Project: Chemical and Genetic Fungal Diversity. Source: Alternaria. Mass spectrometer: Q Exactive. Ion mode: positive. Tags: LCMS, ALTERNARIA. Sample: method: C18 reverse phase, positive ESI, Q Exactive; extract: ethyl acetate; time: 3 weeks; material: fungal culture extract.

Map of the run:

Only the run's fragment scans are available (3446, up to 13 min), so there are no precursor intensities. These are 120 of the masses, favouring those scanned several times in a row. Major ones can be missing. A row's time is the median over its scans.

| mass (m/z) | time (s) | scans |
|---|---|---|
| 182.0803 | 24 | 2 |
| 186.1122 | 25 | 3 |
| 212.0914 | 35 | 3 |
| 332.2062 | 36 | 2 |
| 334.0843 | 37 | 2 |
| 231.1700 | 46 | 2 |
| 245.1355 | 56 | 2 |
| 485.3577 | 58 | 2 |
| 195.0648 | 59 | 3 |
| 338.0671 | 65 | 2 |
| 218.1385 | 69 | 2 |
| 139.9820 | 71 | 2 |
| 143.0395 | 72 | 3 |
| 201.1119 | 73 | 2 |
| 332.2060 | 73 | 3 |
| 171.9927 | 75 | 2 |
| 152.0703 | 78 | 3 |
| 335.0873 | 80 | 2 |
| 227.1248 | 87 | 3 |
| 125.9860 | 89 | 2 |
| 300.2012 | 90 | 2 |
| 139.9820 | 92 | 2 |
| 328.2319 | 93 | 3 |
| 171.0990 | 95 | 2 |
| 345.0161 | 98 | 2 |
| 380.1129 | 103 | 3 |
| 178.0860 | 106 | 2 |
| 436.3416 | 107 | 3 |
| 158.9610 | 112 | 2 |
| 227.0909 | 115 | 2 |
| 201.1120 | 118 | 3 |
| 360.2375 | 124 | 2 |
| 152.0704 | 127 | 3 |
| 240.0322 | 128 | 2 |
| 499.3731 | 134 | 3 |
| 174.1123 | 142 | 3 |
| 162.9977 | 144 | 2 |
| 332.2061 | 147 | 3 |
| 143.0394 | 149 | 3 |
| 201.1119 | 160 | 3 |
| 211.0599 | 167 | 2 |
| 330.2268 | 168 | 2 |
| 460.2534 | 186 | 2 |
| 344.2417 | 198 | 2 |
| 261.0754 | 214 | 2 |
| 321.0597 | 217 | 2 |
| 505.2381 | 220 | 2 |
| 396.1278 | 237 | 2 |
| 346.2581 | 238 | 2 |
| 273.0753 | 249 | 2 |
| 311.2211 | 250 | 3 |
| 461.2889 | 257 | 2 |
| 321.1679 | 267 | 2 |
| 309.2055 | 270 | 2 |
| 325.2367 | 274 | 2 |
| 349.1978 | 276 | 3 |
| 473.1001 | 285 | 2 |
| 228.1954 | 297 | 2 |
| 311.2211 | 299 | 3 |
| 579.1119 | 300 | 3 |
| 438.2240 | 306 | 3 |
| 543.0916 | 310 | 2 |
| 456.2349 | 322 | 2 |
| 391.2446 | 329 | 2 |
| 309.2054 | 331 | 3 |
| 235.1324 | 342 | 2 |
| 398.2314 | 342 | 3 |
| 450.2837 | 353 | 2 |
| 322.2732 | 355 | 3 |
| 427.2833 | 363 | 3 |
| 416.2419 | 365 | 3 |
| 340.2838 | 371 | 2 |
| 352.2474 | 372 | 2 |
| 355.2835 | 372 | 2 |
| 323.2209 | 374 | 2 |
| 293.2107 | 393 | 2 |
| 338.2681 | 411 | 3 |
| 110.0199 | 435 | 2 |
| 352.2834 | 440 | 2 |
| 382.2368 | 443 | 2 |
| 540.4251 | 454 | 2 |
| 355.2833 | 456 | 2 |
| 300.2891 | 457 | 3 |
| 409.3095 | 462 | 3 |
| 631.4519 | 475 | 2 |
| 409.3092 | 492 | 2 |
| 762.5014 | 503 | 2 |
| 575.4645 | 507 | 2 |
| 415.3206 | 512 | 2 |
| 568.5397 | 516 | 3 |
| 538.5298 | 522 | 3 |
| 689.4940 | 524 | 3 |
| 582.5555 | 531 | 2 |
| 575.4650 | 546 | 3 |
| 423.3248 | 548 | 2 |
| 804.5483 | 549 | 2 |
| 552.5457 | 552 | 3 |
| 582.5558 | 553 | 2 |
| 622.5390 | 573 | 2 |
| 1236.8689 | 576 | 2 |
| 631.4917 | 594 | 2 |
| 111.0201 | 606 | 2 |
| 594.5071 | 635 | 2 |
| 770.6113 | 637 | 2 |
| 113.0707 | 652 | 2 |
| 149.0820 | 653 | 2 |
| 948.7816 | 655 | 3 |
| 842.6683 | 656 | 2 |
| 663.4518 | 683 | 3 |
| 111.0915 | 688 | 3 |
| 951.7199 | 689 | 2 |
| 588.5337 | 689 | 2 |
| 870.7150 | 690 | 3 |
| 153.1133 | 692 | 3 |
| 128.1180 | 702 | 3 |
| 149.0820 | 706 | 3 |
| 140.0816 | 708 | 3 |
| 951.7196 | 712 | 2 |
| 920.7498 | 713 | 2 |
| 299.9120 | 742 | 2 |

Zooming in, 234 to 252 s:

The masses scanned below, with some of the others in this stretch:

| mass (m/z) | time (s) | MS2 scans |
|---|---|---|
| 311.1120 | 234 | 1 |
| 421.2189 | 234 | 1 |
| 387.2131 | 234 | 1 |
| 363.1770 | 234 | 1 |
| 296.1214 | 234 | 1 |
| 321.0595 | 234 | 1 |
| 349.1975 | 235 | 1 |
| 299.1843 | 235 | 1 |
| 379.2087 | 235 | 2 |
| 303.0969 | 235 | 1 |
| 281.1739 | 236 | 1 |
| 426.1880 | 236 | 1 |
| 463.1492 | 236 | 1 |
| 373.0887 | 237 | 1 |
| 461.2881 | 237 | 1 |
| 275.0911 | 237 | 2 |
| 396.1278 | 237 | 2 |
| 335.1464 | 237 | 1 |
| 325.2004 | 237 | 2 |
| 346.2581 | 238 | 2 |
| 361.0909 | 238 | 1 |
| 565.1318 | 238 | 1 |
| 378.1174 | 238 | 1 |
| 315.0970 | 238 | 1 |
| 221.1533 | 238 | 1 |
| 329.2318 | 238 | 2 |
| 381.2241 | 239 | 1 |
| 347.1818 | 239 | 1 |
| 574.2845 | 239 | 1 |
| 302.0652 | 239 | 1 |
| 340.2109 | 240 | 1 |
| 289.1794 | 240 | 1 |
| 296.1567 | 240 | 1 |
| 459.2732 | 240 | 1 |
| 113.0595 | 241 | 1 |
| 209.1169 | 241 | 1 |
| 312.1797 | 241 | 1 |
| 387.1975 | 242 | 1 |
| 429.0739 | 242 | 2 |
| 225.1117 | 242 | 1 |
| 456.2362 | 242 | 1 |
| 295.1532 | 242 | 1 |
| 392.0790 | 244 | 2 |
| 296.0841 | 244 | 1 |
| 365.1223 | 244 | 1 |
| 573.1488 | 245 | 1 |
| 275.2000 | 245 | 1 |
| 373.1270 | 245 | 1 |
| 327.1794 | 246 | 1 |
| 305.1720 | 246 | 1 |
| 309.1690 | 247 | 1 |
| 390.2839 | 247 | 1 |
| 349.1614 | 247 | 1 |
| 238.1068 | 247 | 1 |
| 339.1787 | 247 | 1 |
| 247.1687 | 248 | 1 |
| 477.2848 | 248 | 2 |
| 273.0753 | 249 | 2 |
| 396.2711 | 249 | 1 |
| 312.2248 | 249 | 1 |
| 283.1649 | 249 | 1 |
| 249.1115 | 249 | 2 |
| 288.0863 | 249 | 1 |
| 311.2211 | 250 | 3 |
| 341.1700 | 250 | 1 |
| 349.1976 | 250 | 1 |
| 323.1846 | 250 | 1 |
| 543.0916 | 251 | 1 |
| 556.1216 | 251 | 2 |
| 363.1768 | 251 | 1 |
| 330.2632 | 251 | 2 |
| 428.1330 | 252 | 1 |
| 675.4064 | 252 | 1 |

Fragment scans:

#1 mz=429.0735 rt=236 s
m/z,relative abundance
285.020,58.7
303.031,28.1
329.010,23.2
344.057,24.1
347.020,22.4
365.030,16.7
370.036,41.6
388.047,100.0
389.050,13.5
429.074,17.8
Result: Tentative composition C20H17N2O7S+. This scan alone may not settle the call. Confidence 0.62.
Annotated peaks:
  429.074 = C20H17N2O7S+ precursor
  388.047 = C18H14NO7S+ (loss of C2H3N)
  370.036 = C18H12NO6S+ (loss of C2H5NO)
  344.057 = C17H14NO5S+ (loss of C3H3NO2)
  329.010 = C16H9O6S+ (loss of C4H8N2O)
  285.020 = C15H9O4S+ (loss of C5H8N2O3)

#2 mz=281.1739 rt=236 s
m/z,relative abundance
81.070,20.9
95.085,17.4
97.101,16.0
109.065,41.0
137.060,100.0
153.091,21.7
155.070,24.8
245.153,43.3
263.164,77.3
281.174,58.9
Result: Composition C16H25O4+; not identified further. Confidence 1.00.
Annotated peaks:
  281.174 = C16H25O4+ precursor
  263.164 = C16H23O3+ (loss of H2O)
  245.153 = C16H21O2+ (loss of 2 H2O)
  155.070 = C8H11O3+ (loss of C8H14O)
  153.091 = C9H13O2+ (loss of C7H12O2)
  137.060 = C8H9O2+ (loss of C8H16O2)
  109.065 = C7H9O+ (loss of C9H16O3)
  97.101 = C7H13+ (loss of C9H12O4)
  95.085 = C7H11+ (loss of C9H14O4)
  81.070 = C6H9+

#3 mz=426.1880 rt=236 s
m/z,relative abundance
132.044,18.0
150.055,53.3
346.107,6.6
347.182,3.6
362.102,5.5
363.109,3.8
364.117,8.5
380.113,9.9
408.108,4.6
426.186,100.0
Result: C22H29NNaO6+; most likely C22H29NO6 as [M+Na]+. No structure assigned. This ion alone may not settle the call. Confidence 0.89.
Annotated peaks:
  426.186 = C22H29NNaO6+ precursor
  150.055 = C8H8NO2+
  132.044 = C8H6NO+

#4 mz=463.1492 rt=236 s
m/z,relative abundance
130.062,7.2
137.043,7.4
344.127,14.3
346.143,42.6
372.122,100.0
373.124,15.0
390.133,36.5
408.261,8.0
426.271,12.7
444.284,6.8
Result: C25H23N2O7+; most likely C25H22N2O7 as [M+H]+. No structure assigned. Confidence 0.75.
Annotated peaks:
  390.133 = C23H20NO5+ (loss of C2H3NO2)
  372.122 = C23H18NO4+ (loss of C2H5NO3)
  346.143 = C22H20NO3+ (loss of C3H3NO4)
  344.127 = C22H18NO3+ (loss of C3H5NO4)

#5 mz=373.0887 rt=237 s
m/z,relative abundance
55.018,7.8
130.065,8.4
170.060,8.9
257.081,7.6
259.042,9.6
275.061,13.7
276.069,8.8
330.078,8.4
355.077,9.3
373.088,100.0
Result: Small ions: 130.065 C9H8N+, 55.018 C3H3O+. Commonly read as 130.065 (indole methylene), though other structures fit.

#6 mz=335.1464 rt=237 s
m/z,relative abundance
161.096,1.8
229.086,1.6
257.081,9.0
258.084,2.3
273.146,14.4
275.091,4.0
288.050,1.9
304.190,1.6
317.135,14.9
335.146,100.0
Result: Tentative composition C16H24NaO6+. This scan alone may not settle the call. Confidence 0.90.
Annotated peaks:
  335.146 = C16H24NaO6+ precursor
  317.135 = C16H22NaO5+ (loss of H2O)
  273.146 = C15H22NaO3+ (loss of CH2O3)
  229.086 = C14H13O3+
  161.096 = C11H13O+ (loss of C5H11NaO5)

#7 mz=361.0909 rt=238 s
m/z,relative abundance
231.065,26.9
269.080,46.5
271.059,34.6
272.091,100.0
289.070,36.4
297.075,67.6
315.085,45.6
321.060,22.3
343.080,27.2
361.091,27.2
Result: C18H17O8+; most likely C18H16O8 as [M+H]+. No structure assigned. Confidence 0.94.
Annotated peaks:
  361.091 = C18H17O8+ precursor
  343.080 = C18H15O7+ (loss of H2O)
  321.060 = C15H13O8+ (loss of C3H4)
  315.085 = C17H15O6+ (loss of CH2O2)
  297.075 = C17H13O5+ (loss of CH2O2 + H2O)
  289.070 = C15H13O6+ (loss of C3H4O2)
  271.059 = C15H11O5+ (loss of C3H6O3)
  269.080 = C16H13O4+ (loss of C2H4O4)
  231.065 = C13H11O4+ (loss of C5H6O4)

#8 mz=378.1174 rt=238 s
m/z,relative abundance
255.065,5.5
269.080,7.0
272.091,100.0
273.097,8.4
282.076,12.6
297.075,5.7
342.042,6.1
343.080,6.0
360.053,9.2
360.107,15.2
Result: Elutes with scan 7, and the two masses fit one molecule, C18H16O8, as [M+H]+ there and [M+NH4]+ here. The ion is then C18H20NO8+.
Annotated peaks:
  360.107 = C18H18NO7+ (loss of H2O)
  343.080 = C18H15O7+ (loss of H2O + NH3)
  297.075 = C17H13O5+
  282.076 = C16H12NO4+
  272.091 = C15H14NO4+ (loss of C3H6O4)
  269.080 = C16H13O4+ (loss of C2H7NO4)
  255.065 = C15H11O4+ (loss of C3H9NO4)

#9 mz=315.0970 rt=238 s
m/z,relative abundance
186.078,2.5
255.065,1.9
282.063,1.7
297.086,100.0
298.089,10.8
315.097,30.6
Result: Tentative composition C16H15N2O5+. Confidence 0.66.
Annotated peaks:
  315.097 = C16H15N2O5+ precursor
  297.086 = C16H13N2O4+ (loss of H2O)

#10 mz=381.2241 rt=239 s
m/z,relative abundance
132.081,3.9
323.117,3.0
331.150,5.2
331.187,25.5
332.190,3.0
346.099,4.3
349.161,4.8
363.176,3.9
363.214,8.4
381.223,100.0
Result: Tentative composition C19H34NaO6+. Confidence 0.59.
Annotated peaks:
  381.223 = C19H34NaO6+ precursor
  363.214 = C19H32NaO5+ (loss of H2O)

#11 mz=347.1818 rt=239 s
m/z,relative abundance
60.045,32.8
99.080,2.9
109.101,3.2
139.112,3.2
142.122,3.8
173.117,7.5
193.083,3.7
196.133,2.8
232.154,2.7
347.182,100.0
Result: Composition C18H28NaO5+; not identified further. This scan alone may not settle the call.

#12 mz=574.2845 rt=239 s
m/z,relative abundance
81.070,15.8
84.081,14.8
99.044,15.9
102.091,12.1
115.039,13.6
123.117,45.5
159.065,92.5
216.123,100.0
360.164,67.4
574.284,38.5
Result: Tentative composition C27H44NO12+. Confidence 0.78.
Annotated peaks:
  574.284 = C27H44NO12+ precursor
  360.164 = C16H26NO8+
  216.123 = C10H18NO4+
  159.065 = C7H11O4+
  123.117 = C9H15+
  115.039 = C5H7O3+
  102.091 = C5H12NO+
  99.044 = C5H7O2+
  84.081 = C5H10N+
  81.070 = C6H9+

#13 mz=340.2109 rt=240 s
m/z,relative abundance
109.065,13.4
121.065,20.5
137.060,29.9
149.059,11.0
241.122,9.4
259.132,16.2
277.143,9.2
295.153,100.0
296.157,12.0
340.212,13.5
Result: C18H30NO5+; most likely C18H26O5 as [M+NH4]+. No structure assigned. Confidence 0.79.
Annotated peaks:
  340.212 = C18H30NO5+ precursor
  295.153 = C16H23O5+ (loss of C2H7N)
  277.143 = C16H21O4+
  259.132 = C16H19O3+
  241.122 = C16H17O2+
  149.059 = C9H9O2+ (loss of C9H21NO3)
  137.060 = C8H9O2+
  121.065 = C8H9O+
  109.065 = C7H9O+

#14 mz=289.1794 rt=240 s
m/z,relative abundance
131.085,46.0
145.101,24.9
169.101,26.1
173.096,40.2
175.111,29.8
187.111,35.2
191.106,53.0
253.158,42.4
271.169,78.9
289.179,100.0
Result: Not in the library, but it fragments like Canrenoic acid (CC12CCC(=O)C=C1C=CC1C2CCC2(C)C1CCC2(O)CCC(=O)O) offset by -70.0419 = -C4H6O. Formula C18H24O3, [M+H]+. The formula is firmer than the structure.
Annotated peaks:
  289.179 = C18H25O3+ precursor
  271.169 = C18H23O2+ (loss of H2O)
  253.158 = C18H21O+ (loss of 2 H2O)
  187.111 = C13H15O+ (loss of C5H10O2)
  175.111 = C12H15O+ (loss of C6H10O2)
  173.096 = C12H13O+ (loss of C6H12O2)
  169.101 = C13H13+ (loss of C5H12O3)
  145.101 = C11H13+ (loss of C7H12O3)

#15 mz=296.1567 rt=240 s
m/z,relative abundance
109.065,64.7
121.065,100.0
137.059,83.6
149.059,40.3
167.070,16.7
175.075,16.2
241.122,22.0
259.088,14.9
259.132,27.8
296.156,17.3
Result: Small ions: 109.065 C7H9O+.

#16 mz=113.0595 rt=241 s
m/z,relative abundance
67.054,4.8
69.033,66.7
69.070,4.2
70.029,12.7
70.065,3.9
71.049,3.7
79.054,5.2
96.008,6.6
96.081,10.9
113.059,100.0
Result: [M+H-H2O]+ of C6H10O3; best candidate, uncertain: (Hydroxyethyl)methacrylate, C=C(C)C(=O)OCCO. Confidence 0.67.
Ranked candidates for C6H10O3 [M+H-H2O]+:
  0.67 (Hydroxyethyl)methacrylate, C=C(C)C(=O)OCCO
  0.33 not listed
Annotated peaks:
  113.059 = C6H9O2+ precursor
  71.049 = C4H7O+ (loss of C2H2O)
  69.070 = C5H9+ (loss of CO2)
  69.033 = C4H5O+ (loss of C2H4O)
  67.054 = C5H7+ (loss of CH2O2)

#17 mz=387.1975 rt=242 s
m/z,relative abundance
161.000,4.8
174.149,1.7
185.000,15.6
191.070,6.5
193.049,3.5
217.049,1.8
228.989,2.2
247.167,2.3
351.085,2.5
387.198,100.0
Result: Tentative composition C17H32NaO8+. This ion alone may not settle the call.

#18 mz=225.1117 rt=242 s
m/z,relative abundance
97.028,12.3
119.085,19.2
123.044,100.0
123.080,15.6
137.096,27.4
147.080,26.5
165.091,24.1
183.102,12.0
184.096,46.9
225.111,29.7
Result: C12H17O4+; most likely C12H16O4 as [M+H]+. No structure assigned. Confidence 0.89.
Annotated peaks:
  225.111 = C12H17O4+ precursor
  183.102 = C10H15O3+ (loss of C2H2O)
  165.091 = C10H13O2+ (loss of C2H4O2)
  147.080 = C10H11O+ (loss of C2H6O3)
  137.096 = C9H13O+ (loss of C3H4O3)
  123.080 = C8H11O+ (loss of C4H6O3)
  123.044 = C7H7O2+ (loss of C5H10O2)
  119.085 = C9H11+ (loss of C3H6O4)
  97.028 = C5H5O2+ (loss of C7H12O2)

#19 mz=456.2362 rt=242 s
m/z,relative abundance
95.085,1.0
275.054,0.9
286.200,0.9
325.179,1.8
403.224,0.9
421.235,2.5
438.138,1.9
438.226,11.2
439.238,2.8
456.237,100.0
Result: Tentative composition C26H34NO6+. Confidence 0.50.
Ranked candidates for C26H33NO6 [M+H]+:
  0.26 Erythroskyrin, CC1CC2OC(C=CC=CC=CC=CC=CC(O)=C3C(=O)C(C(C)C)N(C)C3=O)C(O)C2O1
  0.08 CCCC=CC=CC(=O)NC=CCC1CC2CC(O)CC(Cc3cccc(O)c3C(=O)O1)O2
  0.66 not listed
Annotated peaks:
  456.237 = C26H34NO6+ precursor
  438.226 = C26H32NO5+ (loss of H2O)
  325.179 = C21H25O3+ (loss of C5H9NO3)
  286.200 = C15H28NO4+ (loss of C11H6O2)
  275.054 = C14H11O6+ (loss of C12H23N)
  95.085 = C7H11+

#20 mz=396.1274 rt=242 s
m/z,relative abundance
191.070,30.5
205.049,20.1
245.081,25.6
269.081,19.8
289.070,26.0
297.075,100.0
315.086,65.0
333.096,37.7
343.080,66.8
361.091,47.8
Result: C18H22NO9+; most likely C18H18O9 as [M+NH4]+. No structure assigned. Confidence 0.95.
Annotated peaks:
  361.091 = C18H17O8+ (loss of H2O + NH3)
  343.080 = C18H15O7+ (loss of 2 H2O + NH3)
  333.096 = C17H17O7+ (loss of CH5NO2)
  315.086 = C17H15O6+
  297.075 = C17H13O5+
  289.070 = C15H13O6+ (loss of C3H9NO3)
  269.081 = C16H13O4+
  245.081 = C14H13O4+ (loss of C4H9NO5)
  205.049 = C11H9O4+ (loss of C7H13NO5)
  191.070 = C11H11O3+

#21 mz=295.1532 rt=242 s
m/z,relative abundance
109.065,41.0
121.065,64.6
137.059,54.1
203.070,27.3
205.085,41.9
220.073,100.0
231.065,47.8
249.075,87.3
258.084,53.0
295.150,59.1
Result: Tentative composition C16H23O5+. Confidence 0.63.
Annotated peaks:
  220.073 = C12H12O4+•
  205.085 = C12H13O3+ (loss of C4H10O2)
  137.059 = C8H9O2+ (loss of C8H14O3)
  121.065 = C8H9O+ (loss of C8H14O4)
  109.065 = C7H9O+ (loss of C9H14O4)

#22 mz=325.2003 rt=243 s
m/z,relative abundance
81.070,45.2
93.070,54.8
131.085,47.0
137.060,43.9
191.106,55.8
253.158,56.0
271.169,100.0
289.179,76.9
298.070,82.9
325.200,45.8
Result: C18H29O5+; most likely C18H28O5 as [M+H]+. No structure assigned. Confidence 0.79.
Annotated peaks:
  325.200 = C18H29O5+ precursor
  289.179 = C18H25O3+ (loss of 2 H2O)
  271.169 = C18H23O2+ (loss of 3 H2O)
  253.158 = C18H21O+
  191.106 = C12H15O2+ (loss of C6H14O3)
  137.060 = C8H9O2+ (loss of C10H20O3)
  131.085 = C10H11+ (loss of C8H18O5)
  93.070 = C7H9+
  81.070 = C6H9+

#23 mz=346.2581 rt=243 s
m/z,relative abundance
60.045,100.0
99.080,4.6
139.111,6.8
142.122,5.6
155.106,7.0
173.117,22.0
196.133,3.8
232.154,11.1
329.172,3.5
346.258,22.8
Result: C18H36NO5+; most likely C18H35NO5 as [M+H]+. No structure assigned. This scan alone may not settle the call. Confidence 0.81.
Ranked candidates for C18H35NO5 [M+H]+:
  0.17 Curvularide A, CCC(O)CC(C)C(O)C(C)(O)C=CC(=O)NC(CO)C(C)CC
  0.83 not listed
Annotated peaks:
  346.258 = C18H36NO5+ precursor
  232.154 = C11H22NO4+ (loss of C7H14O)
  173.117 = C9H17O3+ (loss of C9H19NO2)
  155.106 = C9H15O2+ (loss of C9H21NO3)
  142.122 = C8H16NO+
  139.111 = C9H15O+
  99.080 = C6H11O+
  60.045 = C2H6NO+

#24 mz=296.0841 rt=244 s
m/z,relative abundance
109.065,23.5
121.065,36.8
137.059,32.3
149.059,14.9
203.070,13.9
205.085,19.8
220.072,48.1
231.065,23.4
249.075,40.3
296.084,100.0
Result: C14H15O7+; most likely C14H14O7 as [M+H]+. No structure assigned. What was isolated is the M+1 isotope of that ion. Confidence 0.79.

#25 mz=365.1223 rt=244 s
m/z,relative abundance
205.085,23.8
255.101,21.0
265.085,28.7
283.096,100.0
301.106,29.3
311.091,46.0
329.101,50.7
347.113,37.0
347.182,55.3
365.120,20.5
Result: C18H21O8+; most likely C18H20O8 as [M+H]+. No structure assigned. Confidence 0.93.
Annotated peaks:
  365.120 = C18H21O8+ precursor
  347.113 = C18H19O7+ (loss of H2O)
  329.101 = C18H17O6+ (loss of 2 H2O)
  311.091 = C18H15O5+ (loss of 3 H2O)
  301.106 = C17H17O5+ (loss of CH2O2 + H2O)
  283.096 = C17H15O4+
  265.085 = C17H13O3+
  255.101 = C16H15O3+ (loss of C2H6O5)
  205.085 = C12H13O3+ (loss of C6H8O5)

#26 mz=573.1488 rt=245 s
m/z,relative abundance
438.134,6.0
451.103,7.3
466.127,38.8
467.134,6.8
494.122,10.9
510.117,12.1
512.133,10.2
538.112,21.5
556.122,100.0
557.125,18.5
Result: C30H25N2O10+; most likely C30H21NO10 as [M+NH4]+. No structure assigned. Confidence 0.95.
Annotated peaks:
  556.122 = C30H22NO10+ (loss of NH3)
  538.112 = C30H20NO9+ (loss of H2O + NH3)
  512.133 = C29H22NO8+ (loss of CH3NO2)
  510.117 = C29H20NO8+ (loss of CH5NO2)
  494.122 = C29H20NO7+ (loss of CH5NO3)
  466.127 = C28H20NO6+ (loss of C2H5NO4)
  451.103 = C24H19O9+ (loss of C6H6N2O)
  438.134 = C27H20NO5+ (loss of C3H5NO5)

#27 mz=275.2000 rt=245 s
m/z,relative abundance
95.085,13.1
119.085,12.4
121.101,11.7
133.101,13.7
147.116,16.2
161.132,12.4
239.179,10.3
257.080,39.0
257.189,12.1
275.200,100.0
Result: Composition C18H27O2+; not identified further. Confidence 1.00. Likely class: Fatty Acyls.
Annotated peaks:
  275.200 = C18H27O2+ precursor
  257.189 = C18H25O+ (loss of H2O)
  239.179 = C18H23+ (loss of 2 H2O)
  161.132 = C12H17+ (loss of C6H10O2)
  147.116 = C11H15+ (loss of C7H12O2)
  133.101 = C10H13+ (loss of C8H14O2)
  119.085 = C9H11+ (loss of C9H16O2)
  95.085 = C7H11+ (loss of C11H16O2)

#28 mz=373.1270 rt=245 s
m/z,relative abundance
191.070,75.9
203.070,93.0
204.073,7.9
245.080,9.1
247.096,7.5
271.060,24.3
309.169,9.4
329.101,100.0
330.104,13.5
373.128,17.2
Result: Tentative composition C20H21O7+. Confidence 0.66.
Annotated peaks:
  373.128 = C20H21O7+ precursor
  329.101 = C18H17O6+ (loss of C2H4O)
  271.060 = C15H11O5+ (loss of C5H10O2)
  247.096 = C14H15O4+ (loss of C6H6O3)
  245.080 = C14H13O4+ (loss of C6H8O3)
  203.070 = C12H11O3+ (loss of C8H10O4)
  191.070 = C11H11O3+ (loss of C9H10O4)

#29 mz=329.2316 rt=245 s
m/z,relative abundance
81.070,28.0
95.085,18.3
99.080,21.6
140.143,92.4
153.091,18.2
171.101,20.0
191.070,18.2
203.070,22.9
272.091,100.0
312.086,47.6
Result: C18H33O5+; most likely C18H32O5 as [M+H]+. No structure assigned.

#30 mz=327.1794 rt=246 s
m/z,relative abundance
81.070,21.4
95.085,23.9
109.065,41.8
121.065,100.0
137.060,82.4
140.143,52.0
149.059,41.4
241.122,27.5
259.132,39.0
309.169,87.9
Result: C17H27O6+; most likely C17H26O6 as [M+H]+. No structure assigned. Confidence 0.89.
Annotated peaks:
  309.169 = C17H25O5+ (loss of H2O)
  259.132 = C16H19O3+
  241.122 = C16H17O2+
  149.059 = C9H9O2+ (loss of C8H18O4)
  137.060 = C8H9O2+ (loss of C9H18O4)
  121.065 = C8H9O+
  109.065 = C7H9O+
  95.085 = C7H11+
  81.070 = C6H9+

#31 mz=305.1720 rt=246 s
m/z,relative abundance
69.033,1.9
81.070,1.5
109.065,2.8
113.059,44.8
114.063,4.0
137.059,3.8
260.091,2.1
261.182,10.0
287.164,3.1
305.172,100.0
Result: C16H26NaO4+; most likely C16H26O4 as [M+Na]+. No structure assigned. This scan alone may not settle the call. Confidence 0.90.
Annotated peaks:
  305.172 = C16H26NaO4+ precursor
  261.182 = C15H26NaO2+ (loss of CO2)
  137.059 = C8H9O2+ (loss of C8H17NaO2)
  113.059 = C6H9O2+ (loss of C10H17NaO2)
  109.065 = C7H9O+ (loss of C9H17NaO3)
  69.033 = C4H5O+

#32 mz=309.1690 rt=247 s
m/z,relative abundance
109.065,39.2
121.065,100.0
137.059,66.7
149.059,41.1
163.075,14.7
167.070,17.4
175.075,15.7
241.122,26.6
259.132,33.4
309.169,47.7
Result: Comes out with scan 30, and the two masses fit one molecule, C17H26O6, as [M+H]+ there and [M+H-H2O]+ here. That would make the ion C17H25O5+.
Annotated peaks:
  309.169 = C17H25O5+ precursor
  259.132 = C16H19O3+
  241.122 = C16H17O2+
  175.075 = C11H11O2+ (loss of C6H14O3)
  167.070 = C9H11O3+ (loss of C8H14O2)
  163.075 = C10H11O2+ (loss of C7H14O3)
  149.059 = C9H9O2+ (loss of C8H16O3)
  137.059 = C8H9O2+ (loss of C9H16O3)
  121.065 = C8H9O+ (loss of C9H16O4)
  109.065 = C7H9O+

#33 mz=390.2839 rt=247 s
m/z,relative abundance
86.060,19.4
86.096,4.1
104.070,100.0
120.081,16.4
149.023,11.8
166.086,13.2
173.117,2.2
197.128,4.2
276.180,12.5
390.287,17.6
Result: Tentative composition C20H40NO6+. This ion alone may not settle the call. Confidence 0.77.
Annotated peaks:
  390.287 = C20H40NO6+ precursor
  276.180 = C13H26NO5+ (loss of C7H14O)
  166.086 = C9H12NO2+
  149.023 = C8H5O3+
  120.081 = C8H10N+
  104.070 = C4H10NO2+
  86.096 = C5H12N+
  86.060 = C4H8NO+

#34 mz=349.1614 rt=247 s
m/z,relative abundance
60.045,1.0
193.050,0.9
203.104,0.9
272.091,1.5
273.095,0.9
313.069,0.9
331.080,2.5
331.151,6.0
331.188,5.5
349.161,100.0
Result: Appears at about the same time as scan 30, and the two masses fit one molecule, C17H26O6, as [M+H]+ there and [M+Na]+ here. The ion is then C17H26NaO6+.

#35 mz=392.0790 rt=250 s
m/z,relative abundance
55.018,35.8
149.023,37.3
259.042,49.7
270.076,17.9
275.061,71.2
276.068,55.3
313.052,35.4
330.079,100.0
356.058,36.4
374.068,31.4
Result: Likely metal adduct ion. Confidence 0.50.

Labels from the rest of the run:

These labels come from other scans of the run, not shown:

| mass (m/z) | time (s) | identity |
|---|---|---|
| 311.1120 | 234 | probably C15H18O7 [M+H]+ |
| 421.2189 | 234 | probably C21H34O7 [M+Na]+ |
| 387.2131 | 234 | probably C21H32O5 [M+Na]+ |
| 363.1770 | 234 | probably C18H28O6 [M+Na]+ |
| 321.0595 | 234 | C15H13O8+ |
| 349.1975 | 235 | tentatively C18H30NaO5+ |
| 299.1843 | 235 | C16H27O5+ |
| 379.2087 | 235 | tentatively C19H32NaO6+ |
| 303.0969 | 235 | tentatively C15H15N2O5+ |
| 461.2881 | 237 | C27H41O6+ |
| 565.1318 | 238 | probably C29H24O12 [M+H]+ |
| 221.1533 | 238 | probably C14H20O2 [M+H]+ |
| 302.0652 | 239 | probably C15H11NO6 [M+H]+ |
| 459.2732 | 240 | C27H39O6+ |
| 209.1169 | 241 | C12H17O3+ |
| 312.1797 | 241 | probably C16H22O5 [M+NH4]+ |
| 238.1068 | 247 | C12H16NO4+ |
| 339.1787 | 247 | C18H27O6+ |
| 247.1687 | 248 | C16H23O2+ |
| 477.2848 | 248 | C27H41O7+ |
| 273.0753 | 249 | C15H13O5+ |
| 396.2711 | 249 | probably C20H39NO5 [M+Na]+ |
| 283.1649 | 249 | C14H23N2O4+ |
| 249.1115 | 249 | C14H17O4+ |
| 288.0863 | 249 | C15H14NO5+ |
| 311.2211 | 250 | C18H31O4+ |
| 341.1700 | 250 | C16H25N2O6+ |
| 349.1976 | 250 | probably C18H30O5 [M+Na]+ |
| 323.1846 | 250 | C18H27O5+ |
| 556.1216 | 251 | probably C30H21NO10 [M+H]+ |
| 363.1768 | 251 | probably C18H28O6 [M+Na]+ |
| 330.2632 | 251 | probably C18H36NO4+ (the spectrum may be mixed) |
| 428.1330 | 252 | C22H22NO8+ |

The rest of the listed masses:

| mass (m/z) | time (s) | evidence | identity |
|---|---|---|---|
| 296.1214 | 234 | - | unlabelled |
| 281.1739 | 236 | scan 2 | C16H25O4+ |
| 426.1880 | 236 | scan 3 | probably C22H29NO6 [M+Na]+ |
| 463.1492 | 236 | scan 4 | probably C25H22N2O7 [M+H]+ |
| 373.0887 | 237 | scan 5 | unlabelled |
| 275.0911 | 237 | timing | probably [M+H-2H2O]+ of the molecule that gives 311.1120 (C15H18O7) |
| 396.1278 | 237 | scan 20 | probably C18H18O9 [M+NH4]+ |
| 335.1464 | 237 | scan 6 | tentatively C16H24NaO6+ |
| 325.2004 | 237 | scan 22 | probably C18H28O5 [M+H]+ |
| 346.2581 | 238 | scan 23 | probably C18H35NO5 [M+H]+ |
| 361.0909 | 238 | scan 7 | probably C18H16O8 [M+H]+ |
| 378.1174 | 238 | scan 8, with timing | probably [M+NH4]+ of the molecule that gives 361.0909 (C18H16O8) |
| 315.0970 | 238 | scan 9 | tentatively C16H15N2O5+ |
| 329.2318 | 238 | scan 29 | probably C18H32O5 [M+H]+ |
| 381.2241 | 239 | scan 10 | tentatively C19H34NaO6+ |
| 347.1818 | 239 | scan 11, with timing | probably [M+Na]+ of the molecule that gives 325.2004 (C18H28O5) |
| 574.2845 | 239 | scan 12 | tentatively C27H44NO12+ |
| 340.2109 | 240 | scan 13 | probably C18H26O5 [M+NH4]+ |
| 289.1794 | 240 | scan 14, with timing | probably [M+H-2H2O]+ of the molecule that gives 325.2004 (C18H28O5) |
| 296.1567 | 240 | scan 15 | unlabelled |
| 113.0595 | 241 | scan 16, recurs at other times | tentatively (Hydroxyethyl)methacrylate, C6H10O3 [M+H-H2O]+, usually a lab contaminant (perhaps background, or a peak's tail) |
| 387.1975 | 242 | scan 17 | tentatively C17H32NaO8+ |
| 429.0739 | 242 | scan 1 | tentatively C20H17N2O7S+ |
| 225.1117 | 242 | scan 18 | probably C12H16O4 [M+H]+ |
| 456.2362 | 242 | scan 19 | tentatively C26H34NO6+ |
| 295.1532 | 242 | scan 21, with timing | probably [M+H]+ of the molecule that gives 312.1797 (C16H22O5) |
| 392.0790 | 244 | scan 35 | probably a metal adduct ion |
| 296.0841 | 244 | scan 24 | perhaps an isotope peak of C14H15O7+ |
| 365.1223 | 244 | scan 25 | probably C18H20O8 [M+H]+ |
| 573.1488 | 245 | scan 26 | probably C30H21NO10 [M+NH4]+ |
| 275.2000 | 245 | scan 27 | C18H27O2+ |
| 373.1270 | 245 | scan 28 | tentatively C20H21O7+ |
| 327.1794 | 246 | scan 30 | probably C17H26O6 [M+H]+ |
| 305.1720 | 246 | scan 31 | probably C16H26O4 [M+Na]+ |
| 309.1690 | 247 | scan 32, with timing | probably [M+H-H2O]+ of the molecule that gives 327.1794 (C17H26O6) |
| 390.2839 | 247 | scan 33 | tentatively C20H40NO6+ |
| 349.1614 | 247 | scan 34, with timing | probably [M+Na]+ of the molecule that gives 327.1794 (C17H26O6) |
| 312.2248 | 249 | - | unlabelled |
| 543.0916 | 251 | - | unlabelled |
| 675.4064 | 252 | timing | probably [2M+Na]+ of the molecule that gives 349.1976 (C18H30O5) |

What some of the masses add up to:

- At 234 s, 2 masses probably come from one molecule, C15H18O7: 311.1120 [M+H]+ and 275.0911 [M+H-2H2O]+.
- At 237 s, 3 masses probably come from one molecule, C18H28O5: 325.2004 [M+H]+, 347.1818 [M+Na]+ and 289.1794 [M+H-2H2O]+.
- At 238 s, 2 masses probably come from one molecule, C18H16O8: 361.0909 [M+H]+ and 378.1174 [M+NH4]+.
- At 241 s, 2 masses probably come from one molecule, C16H22O5: 312.1797 [M+NH4]+ and 295.1532 [M+H]+.
- At 246 s, 3 masses probably come from one molecule, C17H26O6: 327.1794 [M+H]+, 349.1614 [M+Na]+ and 309.1690 [M+H-H2O]+.
- At 250 s, 2 masses probably come from one molecule, C18H30O5: 349.1976 [M+Na]+ and 675.4064 [2M+Na]+.